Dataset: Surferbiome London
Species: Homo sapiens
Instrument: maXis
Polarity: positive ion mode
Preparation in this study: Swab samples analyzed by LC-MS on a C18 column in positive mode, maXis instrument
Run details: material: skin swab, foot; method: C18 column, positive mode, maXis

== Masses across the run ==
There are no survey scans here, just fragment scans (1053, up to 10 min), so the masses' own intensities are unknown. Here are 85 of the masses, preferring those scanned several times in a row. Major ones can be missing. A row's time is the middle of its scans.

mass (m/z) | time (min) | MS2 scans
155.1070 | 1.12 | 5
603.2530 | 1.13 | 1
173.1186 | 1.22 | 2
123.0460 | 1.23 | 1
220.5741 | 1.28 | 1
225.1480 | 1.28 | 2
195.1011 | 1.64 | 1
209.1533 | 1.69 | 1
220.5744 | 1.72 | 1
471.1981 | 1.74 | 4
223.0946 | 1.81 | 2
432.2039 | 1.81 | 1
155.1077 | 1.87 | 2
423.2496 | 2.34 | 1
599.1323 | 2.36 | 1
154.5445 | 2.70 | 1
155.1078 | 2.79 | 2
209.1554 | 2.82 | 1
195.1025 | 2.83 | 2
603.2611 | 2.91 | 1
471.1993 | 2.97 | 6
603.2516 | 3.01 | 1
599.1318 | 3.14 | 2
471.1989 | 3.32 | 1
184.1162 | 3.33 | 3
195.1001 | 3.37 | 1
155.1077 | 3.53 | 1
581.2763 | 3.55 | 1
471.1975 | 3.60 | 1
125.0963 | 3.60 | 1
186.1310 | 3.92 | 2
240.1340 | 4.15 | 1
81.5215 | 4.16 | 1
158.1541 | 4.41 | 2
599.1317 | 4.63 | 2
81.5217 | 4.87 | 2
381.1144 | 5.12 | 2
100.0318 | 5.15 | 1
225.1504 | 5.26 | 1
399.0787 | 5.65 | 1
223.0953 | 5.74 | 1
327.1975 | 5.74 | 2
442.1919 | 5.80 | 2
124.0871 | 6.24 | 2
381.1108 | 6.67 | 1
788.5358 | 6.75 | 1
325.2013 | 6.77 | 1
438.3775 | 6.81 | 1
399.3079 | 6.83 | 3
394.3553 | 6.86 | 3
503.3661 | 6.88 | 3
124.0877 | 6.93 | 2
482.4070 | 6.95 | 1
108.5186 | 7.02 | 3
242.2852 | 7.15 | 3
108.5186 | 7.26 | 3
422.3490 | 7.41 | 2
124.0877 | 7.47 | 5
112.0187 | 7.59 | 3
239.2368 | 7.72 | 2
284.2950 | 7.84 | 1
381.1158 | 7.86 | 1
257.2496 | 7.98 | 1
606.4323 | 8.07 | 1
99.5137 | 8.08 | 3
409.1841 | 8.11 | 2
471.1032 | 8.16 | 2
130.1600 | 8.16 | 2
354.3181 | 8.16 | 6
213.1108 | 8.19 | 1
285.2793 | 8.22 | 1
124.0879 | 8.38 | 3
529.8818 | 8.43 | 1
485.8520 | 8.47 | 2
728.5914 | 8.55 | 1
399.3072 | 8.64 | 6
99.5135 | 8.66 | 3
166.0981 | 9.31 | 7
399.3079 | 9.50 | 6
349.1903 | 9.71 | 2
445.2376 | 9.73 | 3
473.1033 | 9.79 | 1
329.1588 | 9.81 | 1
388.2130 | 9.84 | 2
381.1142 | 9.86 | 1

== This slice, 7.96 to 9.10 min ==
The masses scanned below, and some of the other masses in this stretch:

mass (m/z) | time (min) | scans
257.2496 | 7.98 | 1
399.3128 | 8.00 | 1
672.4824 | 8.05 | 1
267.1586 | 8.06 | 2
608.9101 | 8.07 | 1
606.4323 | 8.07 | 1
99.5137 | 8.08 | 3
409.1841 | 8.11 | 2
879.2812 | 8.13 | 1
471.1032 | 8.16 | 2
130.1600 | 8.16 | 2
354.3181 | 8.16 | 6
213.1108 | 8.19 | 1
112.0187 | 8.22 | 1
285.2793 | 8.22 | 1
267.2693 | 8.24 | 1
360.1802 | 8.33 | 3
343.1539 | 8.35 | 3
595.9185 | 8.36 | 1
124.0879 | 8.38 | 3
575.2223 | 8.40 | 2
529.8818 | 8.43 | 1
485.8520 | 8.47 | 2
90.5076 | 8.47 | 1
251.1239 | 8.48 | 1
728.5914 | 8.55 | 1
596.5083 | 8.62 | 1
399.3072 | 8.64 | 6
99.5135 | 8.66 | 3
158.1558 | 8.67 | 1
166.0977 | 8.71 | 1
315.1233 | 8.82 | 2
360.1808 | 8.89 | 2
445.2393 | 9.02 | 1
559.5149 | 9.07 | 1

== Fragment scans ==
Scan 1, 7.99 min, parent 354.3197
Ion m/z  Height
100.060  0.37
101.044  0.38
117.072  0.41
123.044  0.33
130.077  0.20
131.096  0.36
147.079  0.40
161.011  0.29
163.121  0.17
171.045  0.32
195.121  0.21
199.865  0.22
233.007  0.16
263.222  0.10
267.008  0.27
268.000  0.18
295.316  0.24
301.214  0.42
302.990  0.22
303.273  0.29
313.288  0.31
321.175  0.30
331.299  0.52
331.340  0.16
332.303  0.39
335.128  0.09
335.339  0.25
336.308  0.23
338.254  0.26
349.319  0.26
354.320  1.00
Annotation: Losses from the precursor: H2O to 336.308. By mass alone: 123.044 C7H7O2+.

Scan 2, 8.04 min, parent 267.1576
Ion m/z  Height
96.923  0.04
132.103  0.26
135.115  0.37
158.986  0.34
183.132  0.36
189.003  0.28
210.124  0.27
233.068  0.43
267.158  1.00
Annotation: Tentative composition C15H23O4+. This scan alone may not settle the call.

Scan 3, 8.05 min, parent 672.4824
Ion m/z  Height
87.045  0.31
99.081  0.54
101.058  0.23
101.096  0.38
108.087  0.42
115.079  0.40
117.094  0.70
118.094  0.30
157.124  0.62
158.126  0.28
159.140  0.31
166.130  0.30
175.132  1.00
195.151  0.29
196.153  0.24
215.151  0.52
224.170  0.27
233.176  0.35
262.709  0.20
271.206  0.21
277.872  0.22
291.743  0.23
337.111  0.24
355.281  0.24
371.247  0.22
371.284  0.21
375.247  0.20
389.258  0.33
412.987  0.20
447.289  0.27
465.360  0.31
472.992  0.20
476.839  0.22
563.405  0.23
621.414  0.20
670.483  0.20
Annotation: By mass alone: 101.096 C6H13O+, 99.081 C6H11O+.

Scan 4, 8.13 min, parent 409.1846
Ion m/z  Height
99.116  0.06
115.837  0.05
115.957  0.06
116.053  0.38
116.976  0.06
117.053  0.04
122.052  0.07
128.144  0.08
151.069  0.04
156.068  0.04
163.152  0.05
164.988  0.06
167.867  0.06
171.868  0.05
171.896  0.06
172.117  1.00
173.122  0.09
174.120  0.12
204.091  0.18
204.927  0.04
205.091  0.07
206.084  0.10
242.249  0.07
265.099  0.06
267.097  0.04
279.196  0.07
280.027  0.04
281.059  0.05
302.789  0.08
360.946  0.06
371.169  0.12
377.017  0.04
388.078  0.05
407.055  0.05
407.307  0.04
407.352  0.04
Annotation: By mass alone: 128.144 C8H18N+, 99.116 C7H15+.

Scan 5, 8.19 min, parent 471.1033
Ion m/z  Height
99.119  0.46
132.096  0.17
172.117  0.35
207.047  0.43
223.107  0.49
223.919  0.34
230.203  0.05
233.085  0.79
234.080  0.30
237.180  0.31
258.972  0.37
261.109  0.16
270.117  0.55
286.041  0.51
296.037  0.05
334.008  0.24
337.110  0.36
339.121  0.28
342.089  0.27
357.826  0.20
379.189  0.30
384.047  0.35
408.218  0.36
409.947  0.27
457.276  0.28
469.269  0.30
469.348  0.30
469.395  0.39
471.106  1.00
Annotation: Ranked ion formulas (unconfirmed): C14H25N4O10P2+ 0.11.

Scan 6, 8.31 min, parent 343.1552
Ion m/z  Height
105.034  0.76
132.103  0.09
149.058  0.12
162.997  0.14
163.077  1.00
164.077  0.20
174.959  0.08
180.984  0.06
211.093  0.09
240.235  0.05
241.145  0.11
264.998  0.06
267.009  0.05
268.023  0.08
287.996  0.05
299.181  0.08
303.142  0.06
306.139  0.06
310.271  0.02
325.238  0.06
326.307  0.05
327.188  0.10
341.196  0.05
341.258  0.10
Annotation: Tentative composition C20H23O5+.

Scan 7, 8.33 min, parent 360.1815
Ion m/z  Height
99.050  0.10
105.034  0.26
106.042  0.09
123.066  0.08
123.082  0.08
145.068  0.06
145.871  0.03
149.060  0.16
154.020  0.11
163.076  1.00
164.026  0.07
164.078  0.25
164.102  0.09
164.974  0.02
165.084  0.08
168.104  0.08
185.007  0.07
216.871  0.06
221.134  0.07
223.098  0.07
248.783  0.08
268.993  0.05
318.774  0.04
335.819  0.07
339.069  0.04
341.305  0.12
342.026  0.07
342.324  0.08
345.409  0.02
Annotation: The ion is C20H26NO5+.

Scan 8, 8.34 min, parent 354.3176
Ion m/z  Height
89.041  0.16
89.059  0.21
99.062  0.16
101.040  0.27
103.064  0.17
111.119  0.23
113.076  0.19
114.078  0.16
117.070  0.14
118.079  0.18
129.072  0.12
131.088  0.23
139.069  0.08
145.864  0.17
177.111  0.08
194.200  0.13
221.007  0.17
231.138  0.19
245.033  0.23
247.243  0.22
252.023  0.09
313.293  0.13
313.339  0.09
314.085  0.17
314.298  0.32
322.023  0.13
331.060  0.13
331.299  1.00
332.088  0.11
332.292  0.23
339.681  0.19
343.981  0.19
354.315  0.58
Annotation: By mass alone: 117.070 C9H9+, 89.059 C4H9O2+.

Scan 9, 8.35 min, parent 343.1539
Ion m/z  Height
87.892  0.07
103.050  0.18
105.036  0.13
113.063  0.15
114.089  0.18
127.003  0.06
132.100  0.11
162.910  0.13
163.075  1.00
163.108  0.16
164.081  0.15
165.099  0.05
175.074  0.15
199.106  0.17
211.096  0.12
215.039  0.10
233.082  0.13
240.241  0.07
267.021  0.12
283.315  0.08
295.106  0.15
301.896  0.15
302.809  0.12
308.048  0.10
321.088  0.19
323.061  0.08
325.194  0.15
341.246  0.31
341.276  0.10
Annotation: Tentatively Di(propylene glycol) dibenzoate, CC(COCC(C)OC(=O)c1ccccc1)OC(=O)c1ccccc1 or a related isomer (C20H22O5, [M+H]+). Much of the strong signal is not assigned to this ion.

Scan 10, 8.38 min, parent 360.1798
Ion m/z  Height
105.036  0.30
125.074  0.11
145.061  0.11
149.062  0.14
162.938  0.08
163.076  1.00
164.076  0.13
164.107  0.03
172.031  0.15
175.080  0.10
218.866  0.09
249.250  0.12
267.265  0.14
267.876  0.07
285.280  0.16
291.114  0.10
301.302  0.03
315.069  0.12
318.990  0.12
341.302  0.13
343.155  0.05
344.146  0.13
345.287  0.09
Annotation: Tentative composition C20H26NO5+. Much of the strong signal is not assigned to this ion.

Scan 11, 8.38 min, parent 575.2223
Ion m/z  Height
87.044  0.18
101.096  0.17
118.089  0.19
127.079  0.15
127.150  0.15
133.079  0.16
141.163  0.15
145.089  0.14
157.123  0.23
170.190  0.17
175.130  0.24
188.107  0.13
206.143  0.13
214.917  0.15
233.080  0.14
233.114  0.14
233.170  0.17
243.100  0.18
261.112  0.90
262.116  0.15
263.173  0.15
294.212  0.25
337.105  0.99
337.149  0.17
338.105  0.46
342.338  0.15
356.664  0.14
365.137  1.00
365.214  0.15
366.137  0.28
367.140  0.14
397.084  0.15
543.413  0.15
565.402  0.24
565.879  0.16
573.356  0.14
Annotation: By mass alone: 170.190 C11H24N+, 157.123 C9H17O2+, 141.163 C10H21+, 101.096 C6H13O+, 87.044 C4H7O2+.

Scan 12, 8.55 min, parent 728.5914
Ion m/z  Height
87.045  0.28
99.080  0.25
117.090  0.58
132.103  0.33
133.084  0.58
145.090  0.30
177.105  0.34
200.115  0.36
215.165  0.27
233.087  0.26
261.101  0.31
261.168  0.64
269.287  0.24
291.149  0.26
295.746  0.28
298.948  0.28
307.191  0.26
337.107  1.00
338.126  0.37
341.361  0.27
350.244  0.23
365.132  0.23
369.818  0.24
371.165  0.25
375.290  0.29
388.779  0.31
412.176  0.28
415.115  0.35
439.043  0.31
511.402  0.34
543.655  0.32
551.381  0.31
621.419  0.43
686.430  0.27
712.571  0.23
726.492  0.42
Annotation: Tentative composition C38H82NO11+. This scan alone may not settle the call.

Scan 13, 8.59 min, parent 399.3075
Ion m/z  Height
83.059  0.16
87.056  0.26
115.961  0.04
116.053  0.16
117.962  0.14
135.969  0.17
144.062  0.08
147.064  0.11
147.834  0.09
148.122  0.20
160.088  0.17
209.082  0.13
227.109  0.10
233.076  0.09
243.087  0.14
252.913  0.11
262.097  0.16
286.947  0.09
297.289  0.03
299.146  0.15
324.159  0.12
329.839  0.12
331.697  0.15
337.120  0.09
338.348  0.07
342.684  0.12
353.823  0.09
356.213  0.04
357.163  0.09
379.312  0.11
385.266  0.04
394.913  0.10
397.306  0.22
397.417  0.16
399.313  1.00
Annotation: By mass alone: 87.056 C3H7N2O+, 83.059 C4H7N2+.

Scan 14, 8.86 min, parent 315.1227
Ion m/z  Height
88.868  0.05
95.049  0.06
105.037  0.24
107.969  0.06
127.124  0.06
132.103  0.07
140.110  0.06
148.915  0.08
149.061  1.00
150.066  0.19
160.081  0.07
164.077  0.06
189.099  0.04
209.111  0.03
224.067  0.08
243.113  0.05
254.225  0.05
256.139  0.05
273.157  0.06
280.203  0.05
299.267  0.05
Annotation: Tentative composition C18H19O5+. This scan alone may not settle the call.

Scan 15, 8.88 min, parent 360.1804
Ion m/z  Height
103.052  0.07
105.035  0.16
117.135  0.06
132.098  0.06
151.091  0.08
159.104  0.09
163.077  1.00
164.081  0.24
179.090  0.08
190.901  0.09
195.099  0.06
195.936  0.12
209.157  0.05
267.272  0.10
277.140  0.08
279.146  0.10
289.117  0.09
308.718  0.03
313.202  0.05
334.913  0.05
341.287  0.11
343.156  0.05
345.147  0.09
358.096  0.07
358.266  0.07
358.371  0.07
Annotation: Tentative composition C20H26NO5+. Much of the strong signal is not assigned to this ion.

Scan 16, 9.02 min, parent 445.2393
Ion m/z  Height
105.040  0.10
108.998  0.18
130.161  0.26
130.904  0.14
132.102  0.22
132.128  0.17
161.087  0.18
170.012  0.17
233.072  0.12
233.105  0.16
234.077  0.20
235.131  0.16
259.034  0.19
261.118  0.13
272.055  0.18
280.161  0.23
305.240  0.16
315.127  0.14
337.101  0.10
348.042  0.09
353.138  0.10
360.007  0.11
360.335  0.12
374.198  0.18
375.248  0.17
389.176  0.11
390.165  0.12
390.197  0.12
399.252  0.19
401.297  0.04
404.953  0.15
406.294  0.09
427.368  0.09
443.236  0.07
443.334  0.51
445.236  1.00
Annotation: Losses from the precursor: C4H8 to 389.176. By mass alone: 132.102 C6H14NO2+.

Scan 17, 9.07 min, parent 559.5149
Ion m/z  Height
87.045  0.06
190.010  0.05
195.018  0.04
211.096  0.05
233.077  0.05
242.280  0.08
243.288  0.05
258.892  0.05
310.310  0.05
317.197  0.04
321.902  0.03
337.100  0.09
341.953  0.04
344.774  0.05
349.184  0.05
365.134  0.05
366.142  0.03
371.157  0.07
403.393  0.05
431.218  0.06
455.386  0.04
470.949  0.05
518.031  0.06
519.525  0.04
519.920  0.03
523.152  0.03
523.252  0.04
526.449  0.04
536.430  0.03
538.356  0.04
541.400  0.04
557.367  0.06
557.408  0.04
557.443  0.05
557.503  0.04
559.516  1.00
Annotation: Tentative composition C34H68N2NaO2+. Another ion of the same compound would help confirm this.

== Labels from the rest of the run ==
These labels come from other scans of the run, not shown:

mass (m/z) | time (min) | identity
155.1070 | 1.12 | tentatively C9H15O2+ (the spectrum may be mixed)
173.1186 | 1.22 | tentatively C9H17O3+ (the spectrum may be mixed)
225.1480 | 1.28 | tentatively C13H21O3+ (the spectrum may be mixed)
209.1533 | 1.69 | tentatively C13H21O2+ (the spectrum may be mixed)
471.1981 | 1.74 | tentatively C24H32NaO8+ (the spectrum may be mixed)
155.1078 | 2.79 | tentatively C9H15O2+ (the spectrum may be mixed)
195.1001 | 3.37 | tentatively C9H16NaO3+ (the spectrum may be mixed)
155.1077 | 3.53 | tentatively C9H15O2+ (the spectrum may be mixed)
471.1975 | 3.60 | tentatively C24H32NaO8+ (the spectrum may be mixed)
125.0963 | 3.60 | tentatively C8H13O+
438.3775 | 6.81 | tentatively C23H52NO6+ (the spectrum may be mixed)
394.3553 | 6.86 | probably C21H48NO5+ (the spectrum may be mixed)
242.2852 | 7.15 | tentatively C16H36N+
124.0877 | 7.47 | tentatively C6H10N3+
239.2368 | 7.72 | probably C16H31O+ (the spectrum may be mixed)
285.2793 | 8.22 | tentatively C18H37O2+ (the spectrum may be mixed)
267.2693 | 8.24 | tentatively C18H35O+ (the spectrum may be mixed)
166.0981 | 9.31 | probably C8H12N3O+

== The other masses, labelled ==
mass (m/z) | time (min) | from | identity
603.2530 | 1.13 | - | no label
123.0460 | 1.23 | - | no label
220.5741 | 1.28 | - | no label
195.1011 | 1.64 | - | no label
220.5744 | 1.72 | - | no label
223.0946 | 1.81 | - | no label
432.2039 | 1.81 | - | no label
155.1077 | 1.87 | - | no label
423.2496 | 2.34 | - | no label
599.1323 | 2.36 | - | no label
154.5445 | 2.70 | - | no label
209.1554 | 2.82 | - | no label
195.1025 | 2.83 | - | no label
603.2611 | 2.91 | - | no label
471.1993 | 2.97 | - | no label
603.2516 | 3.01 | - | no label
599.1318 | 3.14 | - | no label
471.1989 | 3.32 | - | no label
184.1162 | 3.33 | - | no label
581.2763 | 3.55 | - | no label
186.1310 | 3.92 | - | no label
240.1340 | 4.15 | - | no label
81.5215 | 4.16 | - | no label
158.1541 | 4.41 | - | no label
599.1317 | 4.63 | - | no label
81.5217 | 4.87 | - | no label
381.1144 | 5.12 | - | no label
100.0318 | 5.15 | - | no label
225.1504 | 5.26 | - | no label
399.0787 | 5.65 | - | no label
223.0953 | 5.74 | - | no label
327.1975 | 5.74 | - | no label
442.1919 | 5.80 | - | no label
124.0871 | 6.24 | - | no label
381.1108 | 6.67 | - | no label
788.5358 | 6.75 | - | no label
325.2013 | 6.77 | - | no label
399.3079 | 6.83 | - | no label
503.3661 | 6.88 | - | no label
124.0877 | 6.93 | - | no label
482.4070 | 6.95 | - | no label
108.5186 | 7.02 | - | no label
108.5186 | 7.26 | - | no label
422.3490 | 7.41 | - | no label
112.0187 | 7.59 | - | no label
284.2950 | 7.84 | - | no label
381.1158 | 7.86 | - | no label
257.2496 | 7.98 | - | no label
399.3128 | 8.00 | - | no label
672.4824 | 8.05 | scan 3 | no label
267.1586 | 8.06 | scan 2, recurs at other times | tentatively C15H23O4+ (perhaps background, or a peak's tail)
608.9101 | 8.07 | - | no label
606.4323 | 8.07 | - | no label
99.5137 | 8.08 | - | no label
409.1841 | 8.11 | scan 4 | no label
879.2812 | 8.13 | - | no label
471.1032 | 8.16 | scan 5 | no label
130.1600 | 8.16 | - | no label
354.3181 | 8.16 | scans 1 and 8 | no label
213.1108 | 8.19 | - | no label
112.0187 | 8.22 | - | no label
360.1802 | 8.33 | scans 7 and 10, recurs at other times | probably C20H26NO5+ (perhaps background, or a peak's tail)
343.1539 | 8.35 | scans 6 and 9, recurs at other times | tentatively Di(propylene glycol) dibenzoate or an isomer, C20H22O5 [M+H]+ (the spectrum may be mixed), usually a lab contaminant (perhaps background, or a peak's tail)
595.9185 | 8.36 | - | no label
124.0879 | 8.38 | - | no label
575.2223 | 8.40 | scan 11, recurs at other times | no label (perhaps background, or a peak's tail)
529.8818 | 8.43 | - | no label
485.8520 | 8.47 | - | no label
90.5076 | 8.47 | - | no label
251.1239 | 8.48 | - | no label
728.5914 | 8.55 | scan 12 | tentatively C38H82NO11+
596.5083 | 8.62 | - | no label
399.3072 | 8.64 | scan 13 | no label
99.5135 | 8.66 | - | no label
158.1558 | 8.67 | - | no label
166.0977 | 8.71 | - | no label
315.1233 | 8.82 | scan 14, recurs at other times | tentatively C18H19O5+ (perhaps background, or a peak's tail)
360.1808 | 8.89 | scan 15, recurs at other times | tentatively C20H26NO5+ (the spectrum may be mixed) (perhaps background, or a peak's tail)
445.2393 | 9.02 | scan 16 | no label
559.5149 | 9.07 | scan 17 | tentatively C34H68N2NaO2+
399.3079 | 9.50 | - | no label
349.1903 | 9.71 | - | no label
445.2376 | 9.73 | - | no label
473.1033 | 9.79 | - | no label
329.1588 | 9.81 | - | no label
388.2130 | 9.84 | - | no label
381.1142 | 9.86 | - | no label